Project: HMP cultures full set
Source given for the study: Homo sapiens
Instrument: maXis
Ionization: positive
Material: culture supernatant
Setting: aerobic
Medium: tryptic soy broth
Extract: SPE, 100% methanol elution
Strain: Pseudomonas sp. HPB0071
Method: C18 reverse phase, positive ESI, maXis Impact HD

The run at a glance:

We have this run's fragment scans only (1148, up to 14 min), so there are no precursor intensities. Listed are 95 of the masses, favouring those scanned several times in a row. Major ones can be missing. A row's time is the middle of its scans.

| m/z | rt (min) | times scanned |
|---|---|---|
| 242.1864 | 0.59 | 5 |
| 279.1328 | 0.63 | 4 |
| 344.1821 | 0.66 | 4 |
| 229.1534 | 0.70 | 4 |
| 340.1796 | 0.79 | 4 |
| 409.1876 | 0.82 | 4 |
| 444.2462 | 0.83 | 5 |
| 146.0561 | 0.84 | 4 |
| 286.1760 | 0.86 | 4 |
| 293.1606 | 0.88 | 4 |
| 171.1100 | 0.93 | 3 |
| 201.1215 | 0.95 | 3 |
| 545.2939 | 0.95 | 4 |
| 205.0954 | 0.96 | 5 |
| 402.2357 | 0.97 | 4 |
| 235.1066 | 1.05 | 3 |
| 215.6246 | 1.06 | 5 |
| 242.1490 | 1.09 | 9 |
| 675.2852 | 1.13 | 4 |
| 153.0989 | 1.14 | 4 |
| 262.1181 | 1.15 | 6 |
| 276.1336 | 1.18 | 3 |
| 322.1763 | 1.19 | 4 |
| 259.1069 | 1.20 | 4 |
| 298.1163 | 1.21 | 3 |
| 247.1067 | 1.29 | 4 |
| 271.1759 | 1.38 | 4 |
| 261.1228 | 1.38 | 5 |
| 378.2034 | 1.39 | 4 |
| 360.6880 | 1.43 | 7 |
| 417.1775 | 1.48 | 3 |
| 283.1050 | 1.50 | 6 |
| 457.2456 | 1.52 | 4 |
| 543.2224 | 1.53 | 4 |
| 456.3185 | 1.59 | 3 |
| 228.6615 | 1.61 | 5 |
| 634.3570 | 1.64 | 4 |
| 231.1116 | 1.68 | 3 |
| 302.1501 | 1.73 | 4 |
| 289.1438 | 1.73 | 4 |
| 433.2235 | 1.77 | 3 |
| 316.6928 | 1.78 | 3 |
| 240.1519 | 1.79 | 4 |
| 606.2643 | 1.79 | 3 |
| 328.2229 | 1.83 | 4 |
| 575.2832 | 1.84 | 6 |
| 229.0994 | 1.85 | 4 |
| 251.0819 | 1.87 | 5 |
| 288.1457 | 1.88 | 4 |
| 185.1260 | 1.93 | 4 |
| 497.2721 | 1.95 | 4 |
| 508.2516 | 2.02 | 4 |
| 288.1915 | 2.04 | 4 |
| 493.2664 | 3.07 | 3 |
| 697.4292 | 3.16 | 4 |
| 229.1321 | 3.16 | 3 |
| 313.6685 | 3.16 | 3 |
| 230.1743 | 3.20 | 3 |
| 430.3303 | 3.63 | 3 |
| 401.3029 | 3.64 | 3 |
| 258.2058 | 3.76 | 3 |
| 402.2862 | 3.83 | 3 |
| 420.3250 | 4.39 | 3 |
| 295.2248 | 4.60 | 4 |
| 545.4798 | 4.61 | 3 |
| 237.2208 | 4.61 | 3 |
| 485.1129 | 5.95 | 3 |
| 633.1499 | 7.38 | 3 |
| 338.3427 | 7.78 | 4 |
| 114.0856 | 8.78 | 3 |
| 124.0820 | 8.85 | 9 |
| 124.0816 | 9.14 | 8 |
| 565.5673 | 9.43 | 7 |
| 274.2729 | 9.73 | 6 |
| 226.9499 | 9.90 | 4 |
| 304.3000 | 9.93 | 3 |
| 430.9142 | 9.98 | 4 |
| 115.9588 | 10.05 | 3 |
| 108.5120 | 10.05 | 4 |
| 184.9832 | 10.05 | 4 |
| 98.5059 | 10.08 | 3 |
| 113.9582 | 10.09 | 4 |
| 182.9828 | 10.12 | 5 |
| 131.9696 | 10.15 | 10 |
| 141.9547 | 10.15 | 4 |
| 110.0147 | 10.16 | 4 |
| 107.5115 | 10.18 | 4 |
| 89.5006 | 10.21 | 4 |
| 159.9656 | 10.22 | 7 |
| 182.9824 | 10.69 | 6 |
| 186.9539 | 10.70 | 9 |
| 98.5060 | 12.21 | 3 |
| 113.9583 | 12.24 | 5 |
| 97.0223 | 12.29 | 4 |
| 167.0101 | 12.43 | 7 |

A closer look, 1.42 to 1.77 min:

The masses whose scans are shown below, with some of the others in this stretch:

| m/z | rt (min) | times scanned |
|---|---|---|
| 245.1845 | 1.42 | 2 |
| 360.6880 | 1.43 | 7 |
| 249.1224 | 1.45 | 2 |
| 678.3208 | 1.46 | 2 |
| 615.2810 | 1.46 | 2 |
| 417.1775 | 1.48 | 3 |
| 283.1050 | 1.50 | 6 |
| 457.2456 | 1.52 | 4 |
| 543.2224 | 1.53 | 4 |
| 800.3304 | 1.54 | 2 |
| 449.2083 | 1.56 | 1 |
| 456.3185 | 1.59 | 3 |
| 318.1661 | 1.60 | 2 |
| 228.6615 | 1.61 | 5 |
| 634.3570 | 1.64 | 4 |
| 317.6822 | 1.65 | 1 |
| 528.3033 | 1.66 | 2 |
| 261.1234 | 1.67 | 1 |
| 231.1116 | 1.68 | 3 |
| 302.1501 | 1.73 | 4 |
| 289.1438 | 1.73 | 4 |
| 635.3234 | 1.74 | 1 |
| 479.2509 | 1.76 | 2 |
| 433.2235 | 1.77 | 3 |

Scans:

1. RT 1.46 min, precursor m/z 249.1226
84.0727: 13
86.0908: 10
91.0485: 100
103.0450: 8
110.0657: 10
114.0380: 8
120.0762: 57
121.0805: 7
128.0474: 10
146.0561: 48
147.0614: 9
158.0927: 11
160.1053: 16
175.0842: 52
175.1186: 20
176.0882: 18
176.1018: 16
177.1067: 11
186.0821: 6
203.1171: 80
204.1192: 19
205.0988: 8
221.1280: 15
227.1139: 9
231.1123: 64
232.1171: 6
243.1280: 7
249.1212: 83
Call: Best ion formula, uncertain: C13H17N2O3+. Much of the strong signal is not assigned to this ion.

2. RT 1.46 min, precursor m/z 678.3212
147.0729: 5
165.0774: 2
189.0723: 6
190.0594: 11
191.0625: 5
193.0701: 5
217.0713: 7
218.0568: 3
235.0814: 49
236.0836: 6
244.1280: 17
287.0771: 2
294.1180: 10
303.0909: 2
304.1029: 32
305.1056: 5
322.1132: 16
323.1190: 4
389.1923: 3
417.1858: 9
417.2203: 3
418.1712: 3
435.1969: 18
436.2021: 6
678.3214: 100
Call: Best ion formula, uncertain: C29H44N9O10+. Confidence 0.84.
Peak formulas, by exact mass: 165.0774: C7H9N4O+ | 678.3214: precursor

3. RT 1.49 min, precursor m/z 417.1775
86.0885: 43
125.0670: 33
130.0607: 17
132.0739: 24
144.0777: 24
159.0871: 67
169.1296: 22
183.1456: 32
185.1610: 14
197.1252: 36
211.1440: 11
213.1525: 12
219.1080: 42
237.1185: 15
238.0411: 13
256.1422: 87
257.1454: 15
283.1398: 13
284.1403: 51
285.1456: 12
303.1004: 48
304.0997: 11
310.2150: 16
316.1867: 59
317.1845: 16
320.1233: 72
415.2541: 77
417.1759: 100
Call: [M+H]+ of C20H24N4O6; probably O=C(O)CC(NC(=O)C(Cc1c[nH]c2ccccc12)NC(=O)C1CCCN1)C(=O)O or a near isomer. Confidence 0.75.
Peak formulas, by exact mass: 130.0607: C4H8N3O2+ | 159.0871: C5H11N4O2+ | 197.1252: C5H17N4O4+ | 211.1440: C11H19N2O2+ | 219.1080: C7H15N4O4+ loss of C13H10O2 | 237.1185: C7H17N4O5+ loss of C13H8O | 256.1422: C15H18N3O+ loss of C5H7NO5 | 283.1398: C12H19N4O4+ loss of C8H6O2 | 303.1004: C18H13N3O2+• | 316.1867: C17H24N4O2+• | 317.1845: C18H25N2O3+ loss of C2N2O3 | 320.1233: C15H18N3O5+ loss of C5H7NO | 417.1759: precursor

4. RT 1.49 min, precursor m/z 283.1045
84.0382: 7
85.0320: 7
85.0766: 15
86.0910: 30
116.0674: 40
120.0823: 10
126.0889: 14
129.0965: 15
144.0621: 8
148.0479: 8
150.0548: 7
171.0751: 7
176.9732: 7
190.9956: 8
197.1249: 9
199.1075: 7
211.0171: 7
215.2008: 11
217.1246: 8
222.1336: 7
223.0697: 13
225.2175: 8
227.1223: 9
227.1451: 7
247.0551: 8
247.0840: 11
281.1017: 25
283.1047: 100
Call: The ion is C14H16N2NaO3+. Another ion of the same compound would help confirm this.

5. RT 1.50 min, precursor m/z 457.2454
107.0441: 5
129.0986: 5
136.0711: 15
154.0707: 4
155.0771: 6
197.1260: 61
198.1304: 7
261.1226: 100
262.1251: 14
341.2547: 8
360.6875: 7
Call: [M+H]+ of C24H32N4O5; a weak lead is Mabetailiamide, CC(C)C1NC(=O)C2CCCN2C(=O)C(Cc2ccc(O)cc2)NC(=O)C2CCCN2C1=O or something close to it. Confidence 0.54. Class: Carboxylic acids and derivatives.
Peak formulas, by exact mass: 107.0441: C2H7N2O3+ | 136.0711: C3H10N3O3+ | 154.0707: C4H12NO5+ | 261.1226: C14H17N2O3+ loss of C10H16N2O2

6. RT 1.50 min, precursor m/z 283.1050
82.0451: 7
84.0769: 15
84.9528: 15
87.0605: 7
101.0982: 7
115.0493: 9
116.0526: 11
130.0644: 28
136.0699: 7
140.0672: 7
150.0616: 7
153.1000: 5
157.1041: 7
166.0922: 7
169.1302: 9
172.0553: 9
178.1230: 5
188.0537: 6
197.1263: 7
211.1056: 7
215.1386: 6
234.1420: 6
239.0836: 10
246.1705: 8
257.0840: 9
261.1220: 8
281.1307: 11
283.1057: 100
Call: The ion is C14H16N2NaO3+. Another ion of the same compound would help confirm this.

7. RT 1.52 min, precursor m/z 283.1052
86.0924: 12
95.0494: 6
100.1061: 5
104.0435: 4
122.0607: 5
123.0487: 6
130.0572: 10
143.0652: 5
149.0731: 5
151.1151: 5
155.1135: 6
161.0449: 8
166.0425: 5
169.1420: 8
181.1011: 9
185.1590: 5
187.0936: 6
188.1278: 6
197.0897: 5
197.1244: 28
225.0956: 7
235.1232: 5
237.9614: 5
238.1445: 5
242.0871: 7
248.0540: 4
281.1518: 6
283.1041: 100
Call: The ion is C14H16N2NaO3+. Another ion of the same compound would help confirm this.

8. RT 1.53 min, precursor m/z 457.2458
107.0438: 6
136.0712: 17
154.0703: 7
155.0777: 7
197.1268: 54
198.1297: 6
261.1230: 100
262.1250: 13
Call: [M+H]+ of C24H32N4O5; a weak lead is Mabetailiamide, CC(C)C1NC(=O)C2CCCN2C(=O)C(Cc2ccc(O)cc2)NC(=O)C2CCCN2C1=O or something close to it. Confidence 0.60. Class: Carboxylic acids and derivatives.
Peak formulas, by exact mass: 107.0438: C2H7N2O3+ | 136.0712: C3H10N3O3+ | 154.0703: C4H12NO5+ | 197.1268: C10H17N2O2+ | 261.1230: C14H17N2O3+ loss of C10H16N2O2

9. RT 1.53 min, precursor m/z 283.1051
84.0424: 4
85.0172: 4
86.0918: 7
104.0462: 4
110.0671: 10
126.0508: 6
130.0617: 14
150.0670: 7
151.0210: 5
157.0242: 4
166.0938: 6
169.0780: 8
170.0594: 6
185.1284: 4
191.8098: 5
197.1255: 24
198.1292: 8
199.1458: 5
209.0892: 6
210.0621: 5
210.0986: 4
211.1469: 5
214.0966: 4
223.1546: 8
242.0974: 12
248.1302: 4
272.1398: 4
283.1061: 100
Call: The ion is C14H16N2NaO3+. Another ion of the same compound would help confirm this.

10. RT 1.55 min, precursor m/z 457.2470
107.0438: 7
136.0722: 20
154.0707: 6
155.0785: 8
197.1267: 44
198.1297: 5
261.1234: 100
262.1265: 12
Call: [M+H]+ of C24H32N4O5; a weak lead is Mabetailiamide, CC(C)C1NC(=O)C2CCCN2C(=O)C(Cc2ccc(O)cc2)NC(=O)C2CCCN2C1=O or something close to it. Confidence 0.53. Class: Carboxylic acids and derivatives.
Peak formulas, by exact mass: 107.0438: C2H7N2O3+ | 136.0722: C3H10N3O3+ | 154.0707: C4H12NO5+ | 197.1267: C10H17N2O2+ | 261.1234: C14H17N2O3+ loss of C10H16N2O2

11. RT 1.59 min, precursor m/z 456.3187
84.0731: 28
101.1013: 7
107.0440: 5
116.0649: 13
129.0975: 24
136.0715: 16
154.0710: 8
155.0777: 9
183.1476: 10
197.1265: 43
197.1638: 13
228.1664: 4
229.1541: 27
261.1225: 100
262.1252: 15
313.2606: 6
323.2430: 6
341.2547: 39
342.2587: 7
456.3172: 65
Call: Best ion formula, uncertain: C22H42N5O5+. A better scan would help confirm this.

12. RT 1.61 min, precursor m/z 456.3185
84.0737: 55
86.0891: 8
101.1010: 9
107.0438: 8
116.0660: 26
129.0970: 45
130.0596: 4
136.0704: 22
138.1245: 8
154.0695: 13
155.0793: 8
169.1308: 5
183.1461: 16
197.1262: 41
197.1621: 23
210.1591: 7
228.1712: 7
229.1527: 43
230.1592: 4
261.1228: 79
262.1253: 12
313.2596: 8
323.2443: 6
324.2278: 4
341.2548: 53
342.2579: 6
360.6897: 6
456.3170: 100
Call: Best ion formula, uncertain: C22H42N5O5+. A better scan would help confirm this.

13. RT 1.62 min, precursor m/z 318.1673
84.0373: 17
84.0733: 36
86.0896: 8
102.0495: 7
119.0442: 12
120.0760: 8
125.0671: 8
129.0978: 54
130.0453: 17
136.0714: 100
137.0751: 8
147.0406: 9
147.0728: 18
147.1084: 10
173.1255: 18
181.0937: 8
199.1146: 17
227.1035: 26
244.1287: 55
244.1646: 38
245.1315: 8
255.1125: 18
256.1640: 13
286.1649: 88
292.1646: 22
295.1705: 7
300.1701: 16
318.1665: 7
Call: Best ion formula, uncertain: C13H24N3O6+. A better scan would help confirm this.

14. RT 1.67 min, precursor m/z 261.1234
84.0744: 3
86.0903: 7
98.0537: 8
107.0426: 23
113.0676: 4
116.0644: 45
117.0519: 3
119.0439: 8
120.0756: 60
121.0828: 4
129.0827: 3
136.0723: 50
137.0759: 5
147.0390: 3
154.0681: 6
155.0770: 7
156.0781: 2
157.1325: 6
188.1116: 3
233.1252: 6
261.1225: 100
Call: Best ion formula, uncertain: C14H17N2O3+. Much of the strong signal is not assigned to this ion.

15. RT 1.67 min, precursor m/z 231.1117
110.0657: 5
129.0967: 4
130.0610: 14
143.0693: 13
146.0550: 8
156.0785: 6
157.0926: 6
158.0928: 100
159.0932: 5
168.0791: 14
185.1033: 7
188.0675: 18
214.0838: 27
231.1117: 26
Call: Best ion formula, uncertain: C13H15N2O2+. A better scan would help confirm this. Much of the strong signal is not assigned to this ion.

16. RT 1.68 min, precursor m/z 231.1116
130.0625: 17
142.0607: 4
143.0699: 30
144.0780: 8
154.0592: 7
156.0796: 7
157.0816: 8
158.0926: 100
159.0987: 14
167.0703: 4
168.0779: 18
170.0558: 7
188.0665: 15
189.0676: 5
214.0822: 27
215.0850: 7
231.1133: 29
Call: The ion is C13H15N2O2+. A better scan would help confirm this. Much of the strong signal is not assigned to this ion.

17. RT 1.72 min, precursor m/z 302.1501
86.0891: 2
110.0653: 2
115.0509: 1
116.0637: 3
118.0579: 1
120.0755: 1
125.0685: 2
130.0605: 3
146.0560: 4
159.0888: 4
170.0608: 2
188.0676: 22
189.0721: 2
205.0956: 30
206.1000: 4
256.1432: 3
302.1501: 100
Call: [M+H]+ of C16H19N3O3; probably prolyltryptophan, O=C(O)C(Cc1c[nH]c2ccccc12)NC(=O)C1CCCN1 or a near isomer. Confidence 0.72. Class: Carboxylic acids and derivatives. A better scan would help confirm this.
Peak formulas, by exact mass: 115.0509: C4H7N2O2+ loss of C12H13NO | 120.0755: C3H10N3O2+ loss of C13H10O | 130.0605: C4H8N3O2+ loss of C12H12O | 146.0560: C4H8N3O3+ loss of C12H12 | 170.0608: C11H8NO+ loss of C5H12N2O2 | 205.0956: C11H13N2O2+ loss of C5H7NO | 256.1432: C15H18N3O+ loss of CH2O2 | 302.1501: precursor

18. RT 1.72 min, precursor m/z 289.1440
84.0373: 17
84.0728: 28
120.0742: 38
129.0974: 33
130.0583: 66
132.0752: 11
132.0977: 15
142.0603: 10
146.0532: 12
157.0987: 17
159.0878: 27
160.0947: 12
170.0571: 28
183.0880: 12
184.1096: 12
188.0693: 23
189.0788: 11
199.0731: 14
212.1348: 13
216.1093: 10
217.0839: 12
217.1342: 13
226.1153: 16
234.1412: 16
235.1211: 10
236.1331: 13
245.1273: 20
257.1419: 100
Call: Best ion formula, uncertain: C17H21O4+. This spectrum alone may not be enough to confirm it. Much of the strong signal is not assigned to this ion.

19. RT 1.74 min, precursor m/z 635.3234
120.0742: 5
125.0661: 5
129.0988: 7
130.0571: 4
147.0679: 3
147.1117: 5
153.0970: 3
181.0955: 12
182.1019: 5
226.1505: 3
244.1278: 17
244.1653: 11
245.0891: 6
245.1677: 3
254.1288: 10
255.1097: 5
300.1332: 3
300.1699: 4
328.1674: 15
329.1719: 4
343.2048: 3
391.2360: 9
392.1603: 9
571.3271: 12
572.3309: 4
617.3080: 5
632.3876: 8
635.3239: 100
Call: Losses from the precursor: H2O to 617.3080. Small ions: 147.1117 C6H15N2O2+.

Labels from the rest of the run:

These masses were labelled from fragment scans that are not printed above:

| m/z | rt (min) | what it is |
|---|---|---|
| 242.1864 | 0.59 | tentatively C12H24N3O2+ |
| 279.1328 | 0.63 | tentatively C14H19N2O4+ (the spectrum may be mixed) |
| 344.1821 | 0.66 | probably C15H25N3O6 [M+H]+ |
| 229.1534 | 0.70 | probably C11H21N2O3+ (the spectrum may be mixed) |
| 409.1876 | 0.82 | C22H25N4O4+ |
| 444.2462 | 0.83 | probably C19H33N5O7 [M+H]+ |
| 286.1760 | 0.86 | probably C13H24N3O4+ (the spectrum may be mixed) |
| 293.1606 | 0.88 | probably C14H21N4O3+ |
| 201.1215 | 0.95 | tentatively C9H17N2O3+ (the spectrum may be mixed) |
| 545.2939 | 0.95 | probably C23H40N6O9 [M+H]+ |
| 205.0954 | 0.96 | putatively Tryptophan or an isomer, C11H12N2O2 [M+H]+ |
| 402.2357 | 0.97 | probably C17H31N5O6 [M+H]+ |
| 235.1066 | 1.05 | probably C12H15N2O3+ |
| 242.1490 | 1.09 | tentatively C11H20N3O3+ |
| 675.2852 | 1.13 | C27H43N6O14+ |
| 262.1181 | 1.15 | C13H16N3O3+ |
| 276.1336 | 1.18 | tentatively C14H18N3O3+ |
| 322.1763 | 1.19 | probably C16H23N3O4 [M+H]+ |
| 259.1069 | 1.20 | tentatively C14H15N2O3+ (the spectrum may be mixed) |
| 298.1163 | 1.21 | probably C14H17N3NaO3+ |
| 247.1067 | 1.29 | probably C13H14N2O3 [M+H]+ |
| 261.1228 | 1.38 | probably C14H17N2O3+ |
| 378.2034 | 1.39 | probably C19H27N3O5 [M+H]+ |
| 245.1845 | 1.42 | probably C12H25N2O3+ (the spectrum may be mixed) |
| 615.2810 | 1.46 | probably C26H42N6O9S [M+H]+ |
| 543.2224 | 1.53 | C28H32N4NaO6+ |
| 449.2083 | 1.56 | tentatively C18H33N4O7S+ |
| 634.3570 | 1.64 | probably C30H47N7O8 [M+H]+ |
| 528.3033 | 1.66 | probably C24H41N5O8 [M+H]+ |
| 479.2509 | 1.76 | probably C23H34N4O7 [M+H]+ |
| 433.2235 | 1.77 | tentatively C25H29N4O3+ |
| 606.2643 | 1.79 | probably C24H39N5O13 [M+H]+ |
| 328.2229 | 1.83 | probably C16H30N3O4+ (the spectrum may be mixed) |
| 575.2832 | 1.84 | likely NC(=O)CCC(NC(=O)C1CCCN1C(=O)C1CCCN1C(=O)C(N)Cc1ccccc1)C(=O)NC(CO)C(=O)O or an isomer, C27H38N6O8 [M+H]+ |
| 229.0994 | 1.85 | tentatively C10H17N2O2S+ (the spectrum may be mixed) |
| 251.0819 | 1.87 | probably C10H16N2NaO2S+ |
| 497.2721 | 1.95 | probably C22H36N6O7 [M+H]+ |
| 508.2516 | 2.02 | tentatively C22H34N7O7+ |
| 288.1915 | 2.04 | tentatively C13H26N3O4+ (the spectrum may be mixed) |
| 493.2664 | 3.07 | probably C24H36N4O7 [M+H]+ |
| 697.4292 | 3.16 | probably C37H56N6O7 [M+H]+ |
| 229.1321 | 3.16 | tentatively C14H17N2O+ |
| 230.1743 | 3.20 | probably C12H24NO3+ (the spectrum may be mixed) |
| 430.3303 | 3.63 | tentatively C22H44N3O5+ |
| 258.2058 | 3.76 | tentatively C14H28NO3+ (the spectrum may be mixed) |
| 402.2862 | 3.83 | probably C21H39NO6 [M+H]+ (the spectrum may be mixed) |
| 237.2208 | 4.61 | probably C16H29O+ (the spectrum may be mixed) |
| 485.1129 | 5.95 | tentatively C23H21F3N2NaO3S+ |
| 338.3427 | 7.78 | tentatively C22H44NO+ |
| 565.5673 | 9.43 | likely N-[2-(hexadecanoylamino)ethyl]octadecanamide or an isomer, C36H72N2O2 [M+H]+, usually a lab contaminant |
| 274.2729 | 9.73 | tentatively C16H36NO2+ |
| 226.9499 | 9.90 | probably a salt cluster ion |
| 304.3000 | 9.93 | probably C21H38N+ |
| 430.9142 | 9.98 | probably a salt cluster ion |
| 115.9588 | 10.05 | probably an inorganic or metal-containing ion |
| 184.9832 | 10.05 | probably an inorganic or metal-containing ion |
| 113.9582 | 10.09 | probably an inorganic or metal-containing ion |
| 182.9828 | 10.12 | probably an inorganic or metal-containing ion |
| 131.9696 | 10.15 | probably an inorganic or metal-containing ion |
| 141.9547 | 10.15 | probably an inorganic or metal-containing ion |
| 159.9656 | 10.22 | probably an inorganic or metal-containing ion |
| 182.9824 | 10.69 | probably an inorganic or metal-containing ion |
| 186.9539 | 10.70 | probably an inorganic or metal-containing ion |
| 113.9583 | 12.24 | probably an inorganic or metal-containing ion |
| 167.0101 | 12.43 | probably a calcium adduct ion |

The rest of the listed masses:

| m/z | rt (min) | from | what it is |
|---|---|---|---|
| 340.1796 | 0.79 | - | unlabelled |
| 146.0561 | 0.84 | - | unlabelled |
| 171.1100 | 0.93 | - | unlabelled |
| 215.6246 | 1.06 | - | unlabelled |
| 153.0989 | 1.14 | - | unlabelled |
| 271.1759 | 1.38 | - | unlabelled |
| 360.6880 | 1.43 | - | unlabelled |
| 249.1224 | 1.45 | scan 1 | tentatively C13H17N2O3+ (the spectrum may be mixed) |
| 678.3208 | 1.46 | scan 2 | tentatively C29H44N9O10+ |
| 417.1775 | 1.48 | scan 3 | likely O=C(O)CC(NC(=O)C(Cc1c[nH]c2ccccc12)NC(=O)C1CCCN1)C(=O)O or an isomer, C20H24N4O6 [M+H]+ |
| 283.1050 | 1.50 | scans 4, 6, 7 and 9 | probably C14H16N2NaO3+ |
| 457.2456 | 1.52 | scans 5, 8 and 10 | tentatively Mabetailiamide or an isomer, C24H32N4O5 [M+H]+ |
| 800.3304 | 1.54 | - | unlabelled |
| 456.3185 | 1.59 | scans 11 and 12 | tentatively C22H42N5O5+ |
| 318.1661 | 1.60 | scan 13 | tentatively C13H24N3O6+ |
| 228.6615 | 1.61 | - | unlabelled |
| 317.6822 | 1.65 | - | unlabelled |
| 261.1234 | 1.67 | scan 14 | tentatively C14H17N2O3+ (the spectrum may be mixed) |
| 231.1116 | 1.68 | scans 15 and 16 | tentatively C13H15N2O2+ (the spectrum may be mixed) |
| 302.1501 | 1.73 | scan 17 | likely prolyltryptophan or an isomer, C16H19N3O3 [M+H]+ |
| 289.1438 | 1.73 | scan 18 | tentatively C17H21O4+ (the spectrum may be mixed) |
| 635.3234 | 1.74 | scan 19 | unlabelled |
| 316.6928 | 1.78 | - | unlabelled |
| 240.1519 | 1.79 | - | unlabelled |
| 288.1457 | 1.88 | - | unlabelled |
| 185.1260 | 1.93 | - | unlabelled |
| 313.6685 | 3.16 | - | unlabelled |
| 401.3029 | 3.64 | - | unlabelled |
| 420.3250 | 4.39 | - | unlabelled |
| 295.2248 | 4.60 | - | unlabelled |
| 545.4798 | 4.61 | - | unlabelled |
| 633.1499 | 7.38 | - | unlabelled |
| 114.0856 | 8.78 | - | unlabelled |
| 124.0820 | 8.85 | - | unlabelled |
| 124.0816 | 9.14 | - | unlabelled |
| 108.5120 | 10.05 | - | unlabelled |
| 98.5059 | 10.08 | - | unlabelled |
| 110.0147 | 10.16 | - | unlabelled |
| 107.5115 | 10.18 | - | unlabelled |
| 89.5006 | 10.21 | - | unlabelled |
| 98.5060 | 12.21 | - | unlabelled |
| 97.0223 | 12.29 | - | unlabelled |